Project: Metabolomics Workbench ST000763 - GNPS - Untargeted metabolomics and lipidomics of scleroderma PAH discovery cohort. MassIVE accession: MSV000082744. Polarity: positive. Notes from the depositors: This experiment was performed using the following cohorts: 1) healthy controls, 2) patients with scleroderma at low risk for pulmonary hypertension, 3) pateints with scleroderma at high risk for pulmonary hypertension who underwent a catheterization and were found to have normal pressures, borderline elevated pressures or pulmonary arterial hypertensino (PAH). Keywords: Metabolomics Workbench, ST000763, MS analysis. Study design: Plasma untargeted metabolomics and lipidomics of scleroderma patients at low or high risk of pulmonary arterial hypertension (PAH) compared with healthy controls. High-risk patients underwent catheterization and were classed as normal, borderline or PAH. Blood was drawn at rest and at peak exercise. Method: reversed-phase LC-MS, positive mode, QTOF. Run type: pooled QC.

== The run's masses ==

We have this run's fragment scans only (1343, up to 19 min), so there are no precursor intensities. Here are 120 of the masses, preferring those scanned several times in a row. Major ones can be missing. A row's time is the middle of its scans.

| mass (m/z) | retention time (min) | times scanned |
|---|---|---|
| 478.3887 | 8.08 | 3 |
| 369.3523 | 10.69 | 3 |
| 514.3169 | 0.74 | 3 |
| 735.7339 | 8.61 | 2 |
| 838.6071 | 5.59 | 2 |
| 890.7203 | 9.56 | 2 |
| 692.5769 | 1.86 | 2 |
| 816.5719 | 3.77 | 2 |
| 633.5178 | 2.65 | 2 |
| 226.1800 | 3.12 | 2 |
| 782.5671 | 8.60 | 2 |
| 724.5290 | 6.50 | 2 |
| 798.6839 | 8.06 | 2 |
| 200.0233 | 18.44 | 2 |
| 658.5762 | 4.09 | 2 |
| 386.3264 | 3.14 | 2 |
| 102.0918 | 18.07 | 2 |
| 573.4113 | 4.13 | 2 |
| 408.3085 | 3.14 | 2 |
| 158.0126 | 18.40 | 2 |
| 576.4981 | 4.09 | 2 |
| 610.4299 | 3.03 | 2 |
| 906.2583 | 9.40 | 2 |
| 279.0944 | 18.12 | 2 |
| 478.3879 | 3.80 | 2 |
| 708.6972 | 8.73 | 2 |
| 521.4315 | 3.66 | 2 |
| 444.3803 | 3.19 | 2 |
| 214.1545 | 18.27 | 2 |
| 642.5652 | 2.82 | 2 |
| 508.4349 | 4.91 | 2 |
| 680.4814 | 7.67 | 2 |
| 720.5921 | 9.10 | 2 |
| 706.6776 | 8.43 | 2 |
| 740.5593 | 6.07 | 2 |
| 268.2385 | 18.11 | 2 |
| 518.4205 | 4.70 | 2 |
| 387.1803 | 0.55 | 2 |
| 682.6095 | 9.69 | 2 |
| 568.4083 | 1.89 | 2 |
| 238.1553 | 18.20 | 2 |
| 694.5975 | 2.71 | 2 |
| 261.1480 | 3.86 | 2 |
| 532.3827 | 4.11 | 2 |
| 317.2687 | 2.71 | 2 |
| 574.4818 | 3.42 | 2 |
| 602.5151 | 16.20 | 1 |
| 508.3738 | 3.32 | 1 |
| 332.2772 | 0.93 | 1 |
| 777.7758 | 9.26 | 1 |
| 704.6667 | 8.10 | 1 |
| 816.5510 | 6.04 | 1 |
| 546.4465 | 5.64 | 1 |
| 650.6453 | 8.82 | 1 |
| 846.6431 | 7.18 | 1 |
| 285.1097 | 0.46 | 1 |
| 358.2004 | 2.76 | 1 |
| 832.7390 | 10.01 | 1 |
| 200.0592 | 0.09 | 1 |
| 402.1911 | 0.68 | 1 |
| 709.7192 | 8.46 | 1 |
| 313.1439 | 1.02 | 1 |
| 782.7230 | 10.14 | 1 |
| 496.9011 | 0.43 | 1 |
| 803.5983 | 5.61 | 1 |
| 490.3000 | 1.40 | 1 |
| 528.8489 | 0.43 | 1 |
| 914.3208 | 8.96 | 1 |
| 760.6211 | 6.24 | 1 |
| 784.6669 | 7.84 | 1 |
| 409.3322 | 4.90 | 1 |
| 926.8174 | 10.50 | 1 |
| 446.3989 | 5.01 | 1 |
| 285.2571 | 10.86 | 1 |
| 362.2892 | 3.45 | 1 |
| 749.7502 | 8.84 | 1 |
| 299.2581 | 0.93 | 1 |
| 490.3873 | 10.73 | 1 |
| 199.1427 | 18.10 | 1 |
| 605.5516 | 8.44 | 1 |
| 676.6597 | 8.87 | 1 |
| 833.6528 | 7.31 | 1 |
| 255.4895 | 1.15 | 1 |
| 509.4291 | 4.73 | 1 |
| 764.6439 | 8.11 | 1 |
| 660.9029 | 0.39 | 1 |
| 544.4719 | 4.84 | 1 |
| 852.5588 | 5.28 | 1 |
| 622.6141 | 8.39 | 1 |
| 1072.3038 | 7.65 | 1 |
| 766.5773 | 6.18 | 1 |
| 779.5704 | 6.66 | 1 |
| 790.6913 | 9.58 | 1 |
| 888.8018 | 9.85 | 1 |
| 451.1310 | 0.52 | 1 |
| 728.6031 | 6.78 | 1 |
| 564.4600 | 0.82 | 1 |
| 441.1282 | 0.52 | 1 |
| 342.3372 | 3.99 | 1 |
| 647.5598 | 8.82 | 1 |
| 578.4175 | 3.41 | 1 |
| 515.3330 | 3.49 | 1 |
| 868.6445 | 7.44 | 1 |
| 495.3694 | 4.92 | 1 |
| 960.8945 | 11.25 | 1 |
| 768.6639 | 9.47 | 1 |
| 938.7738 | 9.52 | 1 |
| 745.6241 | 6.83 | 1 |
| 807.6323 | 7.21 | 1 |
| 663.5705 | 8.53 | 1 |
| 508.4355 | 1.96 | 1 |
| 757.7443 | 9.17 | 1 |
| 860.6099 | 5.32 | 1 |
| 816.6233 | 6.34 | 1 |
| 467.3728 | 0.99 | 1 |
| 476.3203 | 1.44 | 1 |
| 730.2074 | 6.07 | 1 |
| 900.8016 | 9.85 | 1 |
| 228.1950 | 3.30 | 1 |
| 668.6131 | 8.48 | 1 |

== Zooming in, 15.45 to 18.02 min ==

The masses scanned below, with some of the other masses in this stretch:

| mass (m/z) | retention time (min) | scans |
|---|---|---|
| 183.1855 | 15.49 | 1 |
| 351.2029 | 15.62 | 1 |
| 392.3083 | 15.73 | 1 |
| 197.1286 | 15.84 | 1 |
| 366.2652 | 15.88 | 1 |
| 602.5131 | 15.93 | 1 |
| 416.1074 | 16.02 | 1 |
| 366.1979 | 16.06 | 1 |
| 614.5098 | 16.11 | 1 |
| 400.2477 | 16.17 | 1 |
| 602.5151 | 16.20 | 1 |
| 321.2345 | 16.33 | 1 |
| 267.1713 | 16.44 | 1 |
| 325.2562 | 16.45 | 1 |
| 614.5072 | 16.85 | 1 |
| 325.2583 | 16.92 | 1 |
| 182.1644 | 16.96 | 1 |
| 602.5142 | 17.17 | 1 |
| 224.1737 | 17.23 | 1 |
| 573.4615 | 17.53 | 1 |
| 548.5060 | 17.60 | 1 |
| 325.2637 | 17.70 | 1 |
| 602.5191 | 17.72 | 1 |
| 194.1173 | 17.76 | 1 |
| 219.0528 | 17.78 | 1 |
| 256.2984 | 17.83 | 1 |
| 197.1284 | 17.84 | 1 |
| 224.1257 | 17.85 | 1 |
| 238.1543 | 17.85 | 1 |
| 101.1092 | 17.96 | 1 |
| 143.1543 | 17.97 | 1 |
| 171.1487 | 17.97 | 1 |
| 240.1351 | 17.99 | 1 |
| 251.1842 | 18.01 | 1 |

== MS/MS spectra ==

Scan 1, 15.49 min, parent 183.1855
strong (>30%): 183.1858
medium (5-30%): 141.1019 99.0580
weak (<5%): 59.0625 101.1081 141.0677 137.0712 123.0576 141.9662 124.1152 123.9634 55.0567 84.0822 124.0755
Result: Best ion formula, uncertain: C11H23N2+. This spectrum alone may not be enough to confirm it.

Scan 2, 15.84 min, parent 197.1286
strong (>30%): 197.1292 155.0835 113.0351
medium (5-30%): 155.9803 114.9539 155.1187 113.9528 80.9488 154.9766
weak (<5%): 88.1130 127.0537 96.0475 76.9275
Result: Best ion formula, uncertain: C10H17N2O2+. A better scan would help confirm this.

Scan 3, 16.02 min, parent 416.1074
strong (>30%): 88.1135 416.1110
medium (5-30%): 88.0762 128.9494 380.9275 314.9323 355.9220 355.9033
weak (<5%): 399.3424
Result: By mass alone: 88.1135 C5H14N+, 88.0762 C4H10NO+. No confident formula. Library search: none.

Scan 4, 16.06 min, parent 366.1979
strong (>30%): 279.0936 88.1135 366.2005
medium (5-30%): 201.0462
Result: By mass alone: 88.1135 C5H14N+. Formula candidates: C25H24N3+ 0.10. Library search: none.

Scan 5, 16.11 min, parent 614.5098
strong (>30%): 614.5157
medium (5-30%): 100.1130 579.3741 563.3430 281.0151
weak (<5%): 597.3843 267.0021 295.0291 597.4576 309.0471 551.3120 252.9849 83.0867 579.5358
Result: By mass alone: 100.1130 C6H14N+, 83.0867 C6H11+. No confident formula. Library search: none.

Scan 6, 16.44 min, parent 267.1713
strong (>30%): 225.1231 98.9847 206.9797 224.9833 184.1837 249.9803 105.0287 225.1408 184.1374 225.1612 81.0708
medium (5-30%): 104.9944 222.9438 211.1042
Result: Losses from the precursor: C2H2O to 225.1612. By mass alone: 81.0708 C6H9+. No confident formula. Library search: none.

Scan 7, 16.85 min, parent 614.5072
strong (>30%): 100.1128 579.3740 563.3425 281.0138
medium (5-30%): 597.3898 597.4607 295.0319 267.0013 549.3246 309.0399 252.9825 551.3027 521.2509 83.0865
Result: By mass alone: 100.1128 C6H14N+, 83.0865 C6H11+. No confident formula. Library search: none.

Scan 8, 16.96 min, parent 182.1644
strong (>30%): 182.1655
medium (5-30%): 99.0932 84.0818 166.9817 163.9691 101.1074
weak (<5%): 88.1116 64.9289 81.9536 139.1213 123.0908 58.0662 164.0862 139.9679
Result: Best ion formula, uncertain: C10H20N3+.

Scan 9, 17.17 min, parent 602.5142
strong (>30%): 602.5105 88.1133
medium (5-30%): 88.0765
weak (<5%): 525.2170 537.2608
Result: By mass alone: 88.1133 C5H14N+, 88.0765 C4H10NO+. Formula candidates: C38H68NO4+ 0.54. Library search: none.

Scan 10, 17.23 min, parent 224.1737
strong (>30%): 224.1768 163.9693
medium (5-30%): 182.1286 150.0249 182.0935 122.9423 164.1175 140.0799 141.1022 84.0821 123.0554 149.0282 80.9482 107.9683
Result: By mass alone: 84.0821 C5H10N+. Possible markers: 84.0821 (lysine or pipecolate immonium). No confident formula. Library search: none.

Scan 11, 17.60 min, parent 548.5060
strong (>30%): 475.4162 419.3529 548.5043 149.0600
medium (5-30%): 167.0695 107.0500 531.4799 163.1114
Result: Likely Irganox 1076, CCCCCCCCCCCCCCCCCCOC(=O)CCc1cc(C(C)(C)C)c(O)c(C(C)(C)C)c1 or a close isomer (C35H62O3, [M+NH4]+). Class: Fatty Acyls.
Peak formulas, by exact mass:
  107.0500: C7H7O+
  149.0600: C9H9O2+
  163.1114: C11H15O+
  419.3529: C27H47O3+
  475.4162: C31H55O3+ loss of C4H11N
  531.4799: C35H63O3+ loss of NH3
  548.5043: C35H66NO3+ precursor
Ranked candidates for C35H62O3 [M+NH4]+:
  Irganox 1076, CCCCCCCCCCCCCCCCCCOC(=O)CCc1cc(C(C)(C)C)c(O)c(C(C)(C)C)c1 45%
  octadecyl 3-(2,3-ditert-butyl-4-hydroxyphenyl)propanoate, CCCCCCCCCCCCCCCCCCOC(=O)CCc1ccc(O)c(C(C)(C)C)c1C(C)(C)C 3%
  something else 52%

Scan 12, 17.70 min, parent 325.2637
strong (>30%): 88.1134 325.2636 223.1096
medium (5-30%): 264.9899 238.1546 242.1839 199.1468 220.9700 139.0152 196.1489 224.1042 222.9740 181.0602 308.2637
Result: By mass alone: 88.1134 C5H14N+. No confident formula. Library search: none.

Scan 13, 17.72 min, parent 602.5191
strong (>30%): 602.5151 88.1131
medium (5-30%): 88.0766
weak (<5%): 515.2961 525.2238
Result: By mass alone: 88.1131 C5H14N+, 88.0766 C4H10NO+. No confident formula. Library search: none.

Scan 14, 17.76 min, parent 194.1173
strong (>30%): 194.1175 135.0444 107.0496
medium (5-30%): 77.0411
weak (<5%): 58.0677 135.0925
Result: Ion formula C11H16NO2+; adduct and structure open. A better scan would help confirm this.
Peak formulas, by exact mass:
  107.0496: C7H7O+ loss of C4H9NO
  135.0444: C8H7O2+ loss of C3H9N
  194.1175: C11H16NO2+ precursor

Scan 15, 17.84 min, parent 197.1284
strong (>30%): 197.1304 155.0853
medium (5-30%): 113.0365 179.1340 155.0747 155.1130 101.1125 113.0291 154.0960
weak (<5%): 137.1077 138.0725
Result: Best ion formula, uncertain: C10H17N2O2+. A better scan would help confirm this.

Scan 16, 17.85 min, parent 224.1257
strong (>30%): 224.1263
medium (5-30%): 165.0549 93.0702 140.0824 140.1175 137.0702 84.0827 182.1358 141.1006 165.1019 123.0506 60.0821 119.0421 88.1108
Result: By mass alone: 60.0821 C3H10N+. No confident formula. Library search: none.

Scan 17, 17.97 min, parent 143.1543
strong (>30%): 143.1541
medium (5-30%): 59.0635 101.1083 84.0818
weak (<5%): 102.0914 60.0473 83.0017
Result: Ion C8H19N2+, likely [M+H]+ of C8H18N2; structure open. Class: Organonitrogen compounds.
Peak formulas, by exact mass:
  84.0818: C5H10N+ loss of C3H9N
  101.1083: C5H13N2+ loss of C3H6
  143.1541: C8H19N2+ precursor
Ranked candidates for C8H18N2 [M+H]+:
  N,N'-di(propan-2-yl)ethene-1,2-diamine, CC(C)NC=CNC(C)C 6%
  N,N'-di(propan-2-yl)ethanimidamide, CC(=NC(C)C)NC(C)C 6%
  something else 88%

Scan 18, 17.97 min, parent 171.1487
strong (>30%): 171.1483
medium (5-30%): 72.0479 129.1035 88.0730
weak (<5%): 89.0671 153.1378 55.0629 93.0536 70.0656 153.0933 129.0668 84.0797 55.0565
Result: Best ion formula, uncertain: C9H19N2O+. A better scan would help confirm this.

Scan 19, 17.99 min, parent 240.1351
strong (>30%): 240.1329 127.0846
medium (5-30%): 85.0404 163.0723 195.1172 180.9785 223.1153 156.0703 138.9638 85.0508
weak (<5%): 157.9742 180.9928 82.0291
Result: By mass alone: 85.0404 C3H5N2O+, 82.0291 C4H4NO+. No confident formula. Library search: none.

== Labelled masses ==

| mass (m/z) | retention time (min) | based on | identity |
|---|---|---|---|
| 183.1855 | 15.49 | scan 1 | tentatively C11H23N2+ |
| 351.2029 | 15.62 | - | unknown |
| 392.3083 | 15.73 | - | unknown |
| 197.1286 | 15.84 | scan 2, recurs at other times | tentatively C10H17N2O2+ (perhaps background, or a peak's tail) |
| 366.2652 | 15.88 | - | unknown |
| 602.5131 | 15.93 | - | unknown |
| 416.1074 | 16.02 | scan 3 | unknown |
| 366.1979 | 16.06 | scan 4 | unknown |
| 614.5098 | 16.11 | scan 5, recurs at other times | unknown (perhaps background, or a peak's tail) |
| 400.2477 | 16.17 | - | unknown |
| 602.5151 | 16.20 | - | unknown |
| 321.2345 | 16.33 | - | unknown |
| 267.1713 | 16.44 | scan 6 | unknown |
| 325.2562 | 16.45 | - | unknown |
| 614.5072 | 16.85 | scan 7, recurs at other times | unknown (perhaps background, or a peak's tail) |
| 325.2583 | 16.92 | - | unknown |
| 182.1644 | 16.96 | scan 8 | tentatively C10H20N3+ |
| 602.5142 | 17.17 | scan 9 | unknown |
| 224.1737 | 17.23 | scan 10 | unknown |
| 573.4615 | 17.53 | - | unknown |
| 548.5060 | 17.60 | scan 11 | likely Irganox 1076 or an isomer, C35H62O3 [M+NH4]+, usually a lab contaminant |
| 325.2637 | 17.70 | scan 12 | unknown |
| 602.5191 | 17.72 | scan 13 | unknown |
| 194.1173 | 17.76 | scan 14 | probably C11H16NO2+ |
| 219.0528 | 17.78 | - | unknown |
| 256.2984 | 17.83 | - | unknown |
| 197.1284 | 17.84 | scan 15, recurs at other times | tentatively C10H17N2O2+ (perhaps background, or a peak's tail) |
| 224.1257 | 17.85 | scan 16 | unknown |
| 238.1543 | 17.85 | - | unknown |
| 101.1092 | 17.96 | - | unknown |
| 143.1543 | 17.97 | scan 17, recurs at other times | probably C8H18N2 [M+H]+ (perhaps background, or a peak's tail) |
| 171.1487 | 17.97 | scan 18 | tentatively C9H19N2O+ |
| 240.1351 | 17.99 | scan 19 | unknown |
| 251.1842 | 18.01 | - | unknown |